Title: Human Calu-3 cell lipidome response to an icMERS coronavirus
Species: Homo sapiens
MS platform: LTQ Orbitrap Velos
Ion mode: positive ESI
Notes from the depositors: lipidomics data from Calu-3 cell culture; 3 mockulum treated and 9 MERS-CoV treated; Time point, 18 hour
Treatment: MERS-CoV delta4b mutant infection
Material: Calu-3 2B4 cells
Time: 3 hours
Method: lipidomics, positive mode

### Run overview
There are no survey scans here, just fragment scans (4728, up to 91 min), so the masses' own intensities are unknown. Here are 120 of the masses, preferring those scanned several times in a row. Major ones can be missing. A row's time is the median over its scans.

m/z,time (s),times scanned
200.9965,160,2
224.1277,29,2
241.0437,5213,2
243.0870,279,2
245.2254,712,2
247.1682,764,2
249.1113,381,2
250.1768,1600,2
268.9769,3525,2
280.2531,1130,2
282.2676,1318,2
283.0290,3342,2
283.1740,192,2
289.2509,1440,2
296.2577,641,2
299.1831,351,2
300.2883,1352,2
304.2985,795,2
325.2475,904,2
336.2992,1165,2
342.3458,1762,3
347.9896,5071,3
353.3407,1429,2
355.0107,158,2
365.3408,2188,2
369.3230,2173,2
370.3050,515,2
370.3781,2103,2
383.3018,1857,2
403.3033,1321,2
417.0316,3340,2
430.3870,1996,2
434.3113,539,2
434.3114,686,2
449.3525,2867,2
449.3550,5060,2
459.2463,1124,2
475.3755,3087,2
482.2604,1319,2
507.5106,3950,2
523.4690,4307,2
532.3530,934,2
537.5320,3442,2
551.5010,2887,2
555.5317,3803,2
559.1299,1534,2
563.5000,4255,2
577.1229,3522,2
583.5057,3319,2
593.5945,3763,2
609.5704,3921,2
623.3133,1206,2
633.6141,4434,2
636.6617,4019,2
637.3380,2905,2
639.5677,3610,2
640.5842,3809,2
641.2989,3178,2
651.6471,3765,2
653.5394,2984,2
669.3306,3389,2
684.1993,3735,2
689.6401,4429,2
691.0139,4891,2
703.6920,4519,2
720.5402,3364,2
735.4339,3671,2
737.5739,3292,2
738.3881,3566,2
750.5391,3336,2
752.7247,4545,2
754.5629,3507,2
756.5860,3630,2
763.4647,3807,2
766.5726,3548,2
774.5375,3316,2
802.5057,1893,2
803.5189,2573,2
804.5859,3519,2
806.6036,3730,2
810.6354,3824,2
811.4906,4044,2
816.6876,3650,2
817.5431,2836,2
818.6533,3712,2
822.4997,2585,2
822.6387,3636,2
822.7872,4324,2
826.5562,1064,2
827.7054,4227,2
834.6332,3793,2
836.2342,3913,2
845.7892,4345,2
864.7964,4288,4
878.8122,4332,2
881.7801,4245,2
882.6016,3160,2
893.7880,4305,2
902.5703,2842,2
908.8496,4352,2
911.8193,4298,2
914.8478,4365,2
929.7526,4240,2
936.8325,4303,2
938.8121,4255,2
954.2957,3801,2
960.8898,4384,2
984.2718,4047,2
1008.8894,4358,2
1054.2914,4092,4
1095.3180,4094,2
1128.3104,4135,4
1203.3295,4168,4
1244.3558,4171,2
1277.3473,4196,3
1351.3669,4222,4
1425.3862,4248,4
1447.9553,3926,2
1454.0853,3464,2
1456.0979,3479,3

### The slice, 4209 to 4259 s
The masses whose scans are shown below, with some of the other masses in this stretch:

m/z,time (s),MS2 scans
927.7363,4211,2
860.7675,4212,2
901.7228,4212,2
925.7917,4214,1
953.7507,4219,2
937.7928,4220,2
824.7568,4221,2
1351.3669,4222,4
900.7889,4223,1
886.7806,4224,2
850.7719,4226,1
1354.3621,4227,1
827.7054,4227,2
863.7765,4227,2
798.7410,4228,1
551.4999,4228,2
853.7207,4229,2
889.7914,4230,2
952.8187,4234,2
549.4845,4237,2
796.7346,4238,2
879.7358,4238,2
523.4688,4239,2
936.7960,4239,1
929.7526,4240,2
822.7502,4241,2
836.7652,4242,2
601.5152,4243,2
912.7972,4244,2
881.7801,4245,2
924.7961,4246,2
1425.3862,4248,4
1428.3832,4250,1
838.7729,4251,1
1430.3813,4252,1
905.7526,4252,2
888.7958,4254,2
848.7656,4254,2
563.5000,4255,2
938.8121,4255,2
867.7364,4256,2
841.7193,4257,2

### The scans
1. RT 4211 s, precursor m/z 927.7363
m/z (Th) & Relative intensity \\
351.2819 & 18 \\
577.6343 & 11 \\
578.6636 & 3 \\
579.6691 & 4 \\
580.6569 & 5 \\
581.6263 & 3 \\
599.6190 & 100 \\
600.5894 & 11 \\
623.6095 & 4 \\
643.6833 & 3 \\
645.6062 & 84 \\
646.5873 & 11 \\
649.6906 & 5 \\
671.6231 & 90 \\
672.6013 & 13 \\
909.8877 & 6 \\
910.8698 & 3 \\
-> Composition C59H100NaO6+; not identified further. This scan alone may not settle the call.

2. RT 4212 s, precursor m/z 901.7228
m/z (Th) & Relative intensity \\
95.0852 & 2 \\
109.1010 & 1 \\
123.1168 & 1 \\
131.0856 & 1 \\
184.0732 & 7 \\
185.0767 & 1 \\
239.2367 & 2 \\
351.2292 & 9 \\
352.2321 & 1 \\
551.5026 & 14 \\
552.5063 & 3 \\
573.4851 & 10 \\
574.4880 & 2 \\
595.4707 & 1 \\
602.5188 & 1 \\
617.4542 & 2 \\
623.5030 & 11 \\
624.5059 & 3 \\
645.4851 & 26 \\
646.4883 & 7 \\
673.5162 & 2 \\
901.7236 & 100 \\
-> Tentative composition C57H98NaO6+.
Assigned peaks:
  m/z 95.0852 C7H11+
  m/z 109.1010 C8H13+
  m/z 239.2367 C16H31O+
  m/z 351.2292 C22H32NaO2+
  m/z 617.4542 C39H62NaO4+
  m/z 645.4851 C41H66NaO4+
  m/z 673.5162 C43H70NaO4+
  m/z 901.7236 C57H98NaO6+ precursor

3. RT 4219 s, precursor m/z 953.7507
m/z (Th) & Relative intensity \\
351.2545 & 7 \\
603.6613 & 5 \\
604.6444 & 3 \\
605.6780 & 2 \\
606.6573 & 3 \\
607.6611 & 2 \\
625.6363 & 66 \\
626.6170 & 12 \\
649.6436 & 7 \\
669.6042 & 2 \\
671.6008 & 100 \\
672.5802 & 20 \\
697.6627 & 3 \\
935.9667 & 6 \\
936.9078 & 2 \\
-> Composition C61H102NaO6+; not identified further. This scan alone may not settle the call.

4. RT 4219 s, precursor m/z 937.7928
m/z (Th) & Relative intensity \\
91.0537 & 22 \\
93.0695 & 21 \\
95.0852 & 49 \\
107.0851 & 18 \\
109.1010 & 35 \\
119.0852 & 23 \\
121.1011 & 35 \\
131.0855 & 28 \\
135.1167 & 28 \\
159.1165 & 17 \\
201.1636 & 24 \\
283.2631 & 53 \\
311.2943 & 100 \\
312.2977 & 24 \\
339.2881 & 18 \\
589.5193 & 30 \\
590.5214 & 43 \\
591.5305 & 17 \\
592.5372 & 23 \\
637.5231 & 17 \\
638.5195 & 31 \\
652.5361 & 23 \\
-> Composition C59H105N2O6+; not identified further. This ion alone may not settle the call.
Assigned peaks:
  m/z 91.0537 C7H7+
  m/z 93.0695 C7H9+
  m/z 95.0852 C7H11+
  m/z 107.0851 C8H11+
  m/z 109.1010 C8H13+
  m/z 119.0852 C9H11+
  m/z 121.1011 C9H13+
  m/z 131.0855 C10H11+
  m/z 135.1167 C10H15+
  m/z 159.1165 C12H15+
  m/z 201.1636 C15H21+
  m/z 283.2631 C18H35O2+
  m/z 311.2943 C20H39O2+
  m/z 339.2881 C21H39O3+
  m/z 589.5193 C38H69O4+
  m/z 591.5305 C33H71N2O6+
  m/z 638.5195 C37H70N2O6+•
  m/z 652.5361 C38H72N2O6+•

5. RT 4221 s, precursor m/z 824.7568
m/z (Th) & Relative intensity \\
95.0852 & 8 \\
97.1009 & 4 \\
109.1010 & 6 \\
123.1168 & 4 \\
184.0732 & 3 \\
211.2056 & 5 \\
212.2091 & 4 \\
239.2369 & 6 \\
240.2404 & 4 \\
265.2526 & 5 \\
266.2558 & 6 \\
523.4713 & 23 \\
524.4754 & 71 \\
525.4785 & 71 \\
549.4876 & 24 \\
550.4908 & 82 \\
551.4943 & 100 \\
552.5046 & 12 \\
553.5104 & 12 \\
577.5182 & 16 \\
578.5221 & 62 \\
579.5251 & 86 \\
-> Tentative composition C51H100NO6+. What was isolated is the M+2 isotope of that ion.

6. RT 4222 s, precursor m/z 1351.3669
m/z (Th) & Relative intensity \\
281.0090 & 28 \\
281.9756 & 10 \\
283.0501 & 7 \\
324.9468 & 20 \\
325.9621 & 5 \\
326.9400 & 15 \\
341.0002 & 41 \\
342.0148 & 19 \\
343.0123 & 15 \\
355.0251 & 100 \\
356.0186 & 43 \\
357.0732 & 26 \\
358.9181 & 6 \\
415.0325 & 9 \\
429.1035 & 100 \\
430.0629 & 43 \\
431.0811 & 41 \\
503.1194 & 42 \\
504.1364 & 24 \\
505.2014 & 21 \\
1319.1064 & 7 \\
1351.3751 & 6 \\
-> Likely siloxane background ion. This scan alone may not settle the call.

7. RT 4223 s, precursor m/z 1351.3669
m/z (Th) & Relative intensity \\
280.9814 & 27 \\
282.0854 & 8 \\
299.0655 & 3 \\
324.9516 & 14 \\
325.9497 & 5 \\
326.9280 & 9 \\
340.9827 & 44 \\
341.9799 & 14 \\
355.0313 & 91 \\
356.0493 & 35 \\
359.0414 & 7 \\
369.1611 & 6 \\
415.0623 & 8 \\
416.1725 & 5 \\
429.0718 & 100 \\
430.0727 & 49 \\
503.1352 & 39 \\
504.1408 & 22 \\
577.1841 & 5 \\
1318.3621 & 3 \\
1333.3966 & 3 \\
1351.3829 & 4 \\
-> Likely siloxane background ion. This scan alone may not settle the call.

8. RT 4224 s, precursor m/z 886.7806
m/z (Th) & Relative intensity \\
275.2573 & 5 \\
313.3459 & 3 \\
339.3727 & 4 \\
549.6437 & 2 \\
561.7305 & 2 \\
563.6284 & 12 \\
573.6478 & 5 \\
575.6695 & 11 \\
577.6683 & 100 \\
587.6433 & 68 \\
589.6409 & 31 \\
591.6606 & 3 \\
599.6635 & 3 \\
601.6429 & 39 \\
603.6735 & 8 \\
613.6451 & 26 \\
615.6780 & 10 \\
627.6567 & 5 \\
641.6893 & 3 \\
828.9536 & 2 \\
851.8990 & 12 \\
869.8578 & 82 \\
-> Tentative composition C56H104NO6+.

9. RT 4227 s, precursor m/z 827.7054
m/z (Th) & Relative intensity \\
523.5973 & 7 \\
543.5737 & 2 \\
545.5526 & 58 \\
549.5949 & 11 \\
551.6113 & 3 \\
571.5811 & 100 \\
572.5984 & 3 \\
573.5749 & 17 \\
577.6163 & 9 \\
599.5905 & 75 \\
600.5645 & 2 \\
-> Composition C51H96NaO6+; not identified further. This scan alone may not settle the call.

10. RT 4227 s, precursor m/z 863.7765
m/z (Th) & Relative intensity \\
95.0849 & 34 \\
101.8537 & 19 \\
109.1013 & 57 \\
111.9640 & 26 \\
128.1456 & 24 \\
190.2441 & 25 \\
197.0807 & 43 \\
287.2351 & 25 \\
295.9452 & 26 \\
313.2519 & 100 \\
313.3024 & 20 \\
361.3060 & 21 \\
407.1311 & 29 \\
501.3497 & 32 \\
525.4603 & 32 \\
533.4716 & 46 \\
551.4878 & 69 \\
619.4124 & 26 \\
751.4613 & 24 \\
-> Tentative composition C53H103N2O6+. This ion alone may not settle the call.
Assigned peaks:
  m/z 95.0849 C7H11+
  m/z 109.1013 C8H13+
  m/z 197.0807 C10H13O4+
  m/z 313.2519 C22H33O+
  m/z 361.3060 C19H41N2O4+
  m/z 525.4603 C31H61N2O4+

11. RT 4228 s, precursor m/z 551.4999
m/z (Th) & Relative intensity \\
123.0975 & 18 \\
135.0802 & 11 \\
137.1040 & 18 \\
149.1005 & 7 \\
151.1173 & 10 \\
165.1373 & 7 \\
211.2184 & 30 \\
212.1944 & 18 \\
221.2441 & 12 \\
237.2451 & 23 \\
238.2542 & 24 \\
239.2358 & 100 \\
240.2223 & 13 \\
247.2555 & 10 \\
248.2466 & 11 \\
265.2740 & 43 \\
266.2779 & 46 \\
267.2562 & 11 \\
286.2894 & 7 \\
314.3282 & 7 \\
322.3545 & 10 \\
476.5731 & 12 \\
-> Tentative composition C35H67O4+.

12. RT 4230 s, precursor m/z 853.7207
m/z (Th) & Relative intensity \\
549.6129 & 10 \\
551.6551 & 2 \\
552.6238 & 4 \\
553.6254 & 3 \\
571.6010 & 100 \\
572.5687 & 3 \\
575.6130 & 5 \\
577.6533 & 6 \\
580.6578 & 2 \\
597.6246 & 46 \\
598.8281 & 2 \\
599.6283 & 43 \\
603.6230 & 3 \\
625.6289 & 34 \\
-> Composition C53H98NaO6+; not identified further. This scan alone may not settle the call.

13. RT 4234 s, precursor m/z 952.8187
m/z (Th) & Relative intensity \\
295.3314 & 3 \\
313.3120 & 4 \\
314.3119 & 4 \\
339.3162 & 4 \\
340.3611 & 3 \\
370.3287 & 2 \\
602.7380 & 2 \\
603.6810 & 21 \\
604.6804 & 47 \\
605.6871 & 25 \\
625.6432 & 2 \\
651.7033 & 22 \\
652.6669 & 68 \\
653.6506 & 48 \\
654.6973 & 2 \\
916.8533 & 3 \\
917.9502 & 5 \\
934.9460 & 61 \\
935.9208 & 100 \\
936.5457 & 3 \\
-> Tentative composition C61H108NO6+. What was isolated is the M+2 isotope of that ion.

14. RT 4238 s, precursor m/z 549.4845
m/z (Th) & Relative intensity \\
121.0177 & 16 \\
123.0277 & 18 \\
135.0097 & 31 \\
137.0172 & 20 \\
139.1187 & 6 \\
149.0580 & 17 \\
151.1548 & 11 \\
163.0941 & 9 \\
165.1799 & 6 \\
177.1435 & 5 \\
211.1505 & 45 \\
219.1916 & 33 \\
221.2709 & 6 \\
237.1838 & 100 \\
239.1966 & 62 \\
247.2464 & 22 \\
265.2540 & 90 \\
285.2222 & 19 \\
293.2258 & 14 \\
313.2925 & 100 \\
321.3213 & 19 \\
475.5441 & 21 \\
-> Tentative composition C35H65O4+.

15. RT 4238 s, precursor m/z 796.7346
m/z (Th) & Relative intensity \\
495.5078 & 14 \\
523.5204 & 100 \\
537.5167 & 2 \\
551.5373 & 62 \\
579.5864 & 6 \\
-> Composition C49H98NO6+; not identified further. This scan alone may not settle the call.

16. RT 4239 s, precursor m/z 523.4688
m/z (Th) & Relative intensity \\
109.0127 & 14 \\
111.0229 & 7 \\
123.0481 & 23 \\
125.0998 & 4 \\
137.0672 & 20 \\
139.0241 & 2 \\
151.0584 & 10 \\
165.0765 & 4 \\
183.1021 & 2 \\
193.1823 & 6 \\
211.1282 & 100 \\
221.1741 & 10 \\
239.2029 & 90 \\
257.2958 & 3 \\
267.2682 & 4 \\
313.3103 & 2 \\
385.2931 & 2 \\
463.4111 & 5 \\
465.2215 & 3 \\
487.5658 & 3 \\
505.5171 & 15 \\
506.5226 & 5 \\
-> Composition C33H63O4+; not identified further. This scan alone may not settle the call.

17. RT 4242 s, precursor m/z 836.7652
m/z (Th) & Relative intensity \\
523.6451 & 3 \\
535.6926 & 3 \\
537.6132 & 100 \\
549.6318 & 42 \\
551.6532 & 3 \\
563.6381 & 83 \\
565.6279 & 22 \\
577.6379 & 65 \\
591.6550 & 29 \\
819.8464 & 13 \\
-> Composition C52H102NO6+; not identified further. This scan alone may not settle the call.

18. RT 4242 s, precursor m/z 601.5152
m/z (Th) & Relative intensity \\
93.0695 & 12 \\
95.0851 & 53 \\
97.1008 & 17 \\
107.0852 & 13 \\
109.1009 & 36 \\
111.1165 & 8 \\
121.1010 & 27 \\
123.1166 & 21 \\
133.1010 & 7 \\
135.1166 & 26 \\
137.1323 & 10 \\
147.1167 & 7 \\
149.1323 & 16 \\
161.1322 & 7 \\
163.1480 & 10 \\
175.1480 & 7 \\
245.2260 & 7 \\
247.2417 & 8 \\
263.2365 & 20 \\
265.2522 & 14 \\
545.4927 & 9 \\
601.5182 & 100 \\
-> Ion C39H69O4+, likely [M+H-H2O]+ of C39H70O5; structure open.
Assigned peaks:
  m/z 93.0695 C7H9+
  m/z 95.0851 C7H11+
  m/z 97.1008 C7H13+
  m/z 107.0852 C8H11+
  m/z 109.1009 C8H13+
  m/z 111.1165 C8H15+
  m/z 121.1010 C9H13+
  m/z 123.1166 C9H15+
  m/z 133.1010 C10H13+
  m/z 135.1166 C10H15+
  m/z 137.1323 C10H17+
  m/z 147.1167 C11H15+
  m/z 149.1323 C11H17+
  m/z 161.1322 C12H17+
  m/z 163.1480 C12H19+
  m/z 175.1480 C13H19+
  m/z 245.2260 C18H29+
  m/z 247.2417 C18H31+
  m/z 263.2365 C18H31O+
  m/z 265.2522 C18H33O+
  m/z 545.4927 C36H65O3+ (loss of C3H4O)
  m/z 601.5182 C39H69O4+ precursor

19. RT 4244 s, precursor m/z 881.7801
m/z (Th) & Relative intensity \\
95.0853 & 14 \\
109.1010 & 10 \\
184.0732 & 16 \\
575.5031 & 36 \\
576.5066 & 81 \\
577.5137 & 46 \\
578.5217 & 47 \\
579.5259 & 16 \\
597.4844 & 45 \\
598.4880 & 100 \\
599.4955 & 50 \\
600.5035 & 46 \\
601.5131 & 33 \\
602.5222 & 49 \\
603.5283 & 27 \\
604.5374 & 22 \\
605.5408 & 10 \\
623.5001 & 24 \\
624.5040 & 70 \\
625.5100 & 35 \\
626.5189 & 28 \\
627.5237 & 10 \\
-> Low-mass fragments fit 109.1010 C8H13+, 95.0853 C7H11+.

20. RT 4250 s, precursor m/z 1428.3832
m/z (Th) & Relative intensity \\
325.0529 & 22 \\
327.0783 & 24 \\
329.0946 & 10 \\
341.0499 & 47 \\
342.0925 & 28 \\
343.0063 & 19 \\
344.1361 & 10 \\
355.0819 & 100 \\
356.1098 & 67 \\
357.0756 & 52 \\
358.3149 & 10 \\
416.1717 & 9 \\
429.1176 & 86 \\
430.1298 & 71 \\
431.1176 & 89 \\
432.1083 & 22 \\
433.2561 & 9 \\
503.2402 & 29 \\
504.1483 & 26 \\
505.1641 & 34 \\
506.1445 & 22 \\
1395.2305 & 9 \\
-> Likely siloxane background ion. This scan alone may not settle the call.

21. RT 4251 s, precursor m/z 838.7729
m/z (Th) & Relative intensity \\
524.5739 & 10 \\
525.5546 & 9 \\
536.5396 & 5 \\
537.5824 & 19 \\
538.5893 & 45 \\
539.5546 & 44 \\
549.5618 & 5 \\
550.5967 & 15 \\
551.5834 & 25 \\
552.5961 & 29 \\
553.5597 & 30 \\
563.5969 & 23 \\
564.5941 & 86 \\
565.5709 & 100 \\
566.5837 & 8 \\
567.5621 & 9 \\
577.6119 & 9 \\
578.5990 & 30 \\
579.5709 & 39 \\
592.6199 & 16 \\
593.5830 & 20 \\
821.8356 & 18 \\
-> Tentative composition C52H102NO6+. What was isolated is the M+2 isotope of that ion.

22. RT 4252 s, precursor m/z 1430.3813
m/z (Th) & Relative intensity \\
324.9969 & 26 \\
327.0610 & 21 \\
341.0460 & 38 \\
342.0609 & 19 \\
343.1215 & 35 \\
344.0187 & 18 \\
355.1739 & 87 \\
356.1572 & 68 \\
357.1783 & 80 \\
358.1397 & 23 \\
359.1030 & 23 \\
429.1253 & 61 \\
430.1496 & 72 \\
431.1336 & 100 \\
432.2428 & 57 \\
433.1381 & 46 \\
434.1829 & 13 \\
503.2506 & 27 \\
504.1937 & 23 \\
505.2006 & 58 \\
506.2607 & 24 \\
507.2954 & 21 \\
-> Likely siloxane background ion. This scan alone may not settle the call.

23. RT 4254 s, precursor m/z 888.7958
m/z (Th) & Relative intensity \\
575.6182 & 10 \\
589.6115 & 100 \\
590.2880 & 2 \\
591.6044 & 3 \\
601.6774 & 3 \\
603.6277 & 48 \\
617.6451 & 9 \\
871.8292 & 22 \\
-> Tentative composition C56H106NO6+. This scan alone may not settle the call.

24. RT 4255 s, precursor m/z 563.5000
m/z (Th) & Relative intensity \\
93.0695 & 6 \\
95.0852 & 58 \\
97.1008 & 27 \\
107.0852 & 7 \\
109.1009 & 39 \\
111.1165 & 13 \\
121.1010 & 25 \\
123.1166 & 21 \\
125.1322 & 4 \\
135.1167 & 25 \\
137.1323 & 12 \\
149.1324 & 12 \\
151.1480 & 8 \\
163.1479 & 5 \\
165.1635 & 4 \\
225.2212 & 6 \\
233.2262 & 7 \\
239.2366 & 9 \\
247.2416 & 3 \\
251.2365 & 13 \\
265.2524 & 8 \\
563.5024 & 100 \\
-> Tentative composition C36H67O4+.
Assigned peaks:
  m/z 93.0695 C7H9+
  m/z 95.0852 C7H11+
  m/z 97.1008 C7H13+
  m/z 107.0852 C8H11+
  m/z 109.1009 C8H13+
  m/z 111.1165 C8H15+
  m/z 121.1010 C9H13+
  m/z 123.1166 C9H15+
  m/z 125.1322 C9H17+
  m/z 135.1167 C10H15+
  m/z 137.1323 C10H17+
  m/z 149.1324 C11H17+
  m/z 151.1480 C11H19+
  m/z 163.1479 C12H19+
  m/z 165.1635 C12H21+
  m/z 225.2212 C15H29O+
  m/z 233.2262 C17H29+
  m/z 239.2366 C16H31O+
  m/z 247.2416 C18H31+
  m/z 251.2365 C17H31O+
  m/z 265.2524 C18H33O+
  m/z 563.5024 C36H67O4+ precursor

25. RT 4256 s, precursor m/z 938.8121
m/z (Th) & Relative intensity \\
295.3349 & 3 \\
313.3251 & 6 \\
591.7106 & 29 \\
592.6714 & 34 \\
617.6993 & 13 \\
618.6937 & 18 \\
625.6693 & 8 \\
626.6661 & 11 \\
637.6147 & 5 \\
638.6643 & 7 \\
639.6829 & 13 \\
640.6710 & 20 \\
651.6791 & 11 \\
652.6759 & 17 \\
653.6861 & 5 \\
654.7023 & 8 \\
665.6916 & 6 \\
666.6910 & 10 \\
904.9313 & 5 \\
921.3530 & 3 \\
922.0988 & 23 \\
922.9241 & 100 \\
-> Tentative composition C60H108NO6+. This scan alone may not settle the call.

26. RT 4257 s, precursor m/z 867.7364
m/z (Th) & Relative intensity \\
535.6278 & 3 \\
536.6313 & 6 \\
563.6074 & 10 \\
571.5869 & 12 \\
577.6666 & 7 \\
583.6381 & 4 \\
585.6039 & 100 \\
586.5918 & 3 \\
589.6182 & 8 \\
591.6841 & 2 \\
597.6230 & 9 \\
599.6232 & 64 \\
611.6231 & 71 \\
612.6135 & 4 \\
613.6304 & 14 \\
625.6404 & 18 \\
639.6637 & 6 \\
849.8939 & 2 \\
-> Composition C54H100NaO6+; not identified further. This scan alone may not settle the call.

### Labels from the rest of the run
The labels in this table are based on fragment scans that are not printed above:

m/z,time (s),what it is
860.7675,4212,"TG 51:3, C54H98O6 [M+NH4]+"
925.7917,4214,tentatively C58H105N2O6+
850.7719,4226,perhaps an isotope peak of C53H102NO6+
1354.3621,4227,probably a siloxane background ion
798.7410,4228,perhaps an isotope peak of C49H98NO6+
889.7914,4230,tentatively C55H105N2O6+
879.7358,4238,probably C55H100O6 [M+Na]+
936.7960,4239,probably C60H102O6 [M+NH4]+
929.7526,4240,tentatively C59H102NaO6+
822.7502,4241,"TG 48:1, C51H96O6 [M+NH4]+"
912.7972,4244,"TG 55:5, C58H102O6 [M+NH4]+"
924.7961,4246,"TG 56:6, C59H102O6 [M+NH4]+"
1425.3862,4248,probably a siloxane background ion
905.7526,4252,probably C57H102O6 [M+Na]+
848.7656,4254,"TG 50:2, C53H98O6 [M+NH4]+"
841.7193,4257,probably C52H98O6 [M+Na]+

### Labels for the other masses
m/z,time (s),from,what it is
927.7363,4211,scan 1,probably C59H100NaO6+
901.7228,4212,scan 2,tentatively C57H98NaO6+
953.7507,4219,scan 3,probably C61H102NaO6+
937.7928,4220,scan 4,probably C59H105N2O6+
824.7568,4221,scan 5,perhaps an isotope peak of C51H100NO6+
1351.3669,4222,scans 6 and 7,probably a siloxane background ion
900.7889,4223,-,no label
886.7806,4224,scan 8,tentatively C56H104NO6+
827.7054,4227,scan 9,probably C51H96NaO6+
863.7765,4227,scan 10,tentatively C53H103N2O6+
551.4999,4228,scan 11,tentatively C35H67O4+
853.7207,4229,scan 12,probably C53H98NaO6+
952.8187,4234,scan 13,perhaps an isotope peak of C61H108NO6+
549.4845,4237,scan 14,tentatively C35H65O4+
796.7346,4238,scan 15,probably C49H98NO6+
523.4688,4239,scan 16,probably C33H63O4+
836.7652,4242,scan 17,probably C52H102NO6+
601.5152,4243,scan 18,probably C39H70O5 [M+H-H2O]+
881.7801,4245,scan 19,no label
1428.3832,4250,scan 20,probably a siloxane background ion
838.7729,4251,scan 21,perhaps an isotope peak of C52H102NO6+
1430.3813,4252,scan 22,probably a siloxane background ion
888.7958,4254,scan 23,tentatively C56H106NO6+
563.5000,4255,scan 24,tentatively C36H67O4+
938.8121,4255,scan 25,tentatively C60H108NO6+
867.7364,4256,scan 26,probably C54H100NaO6+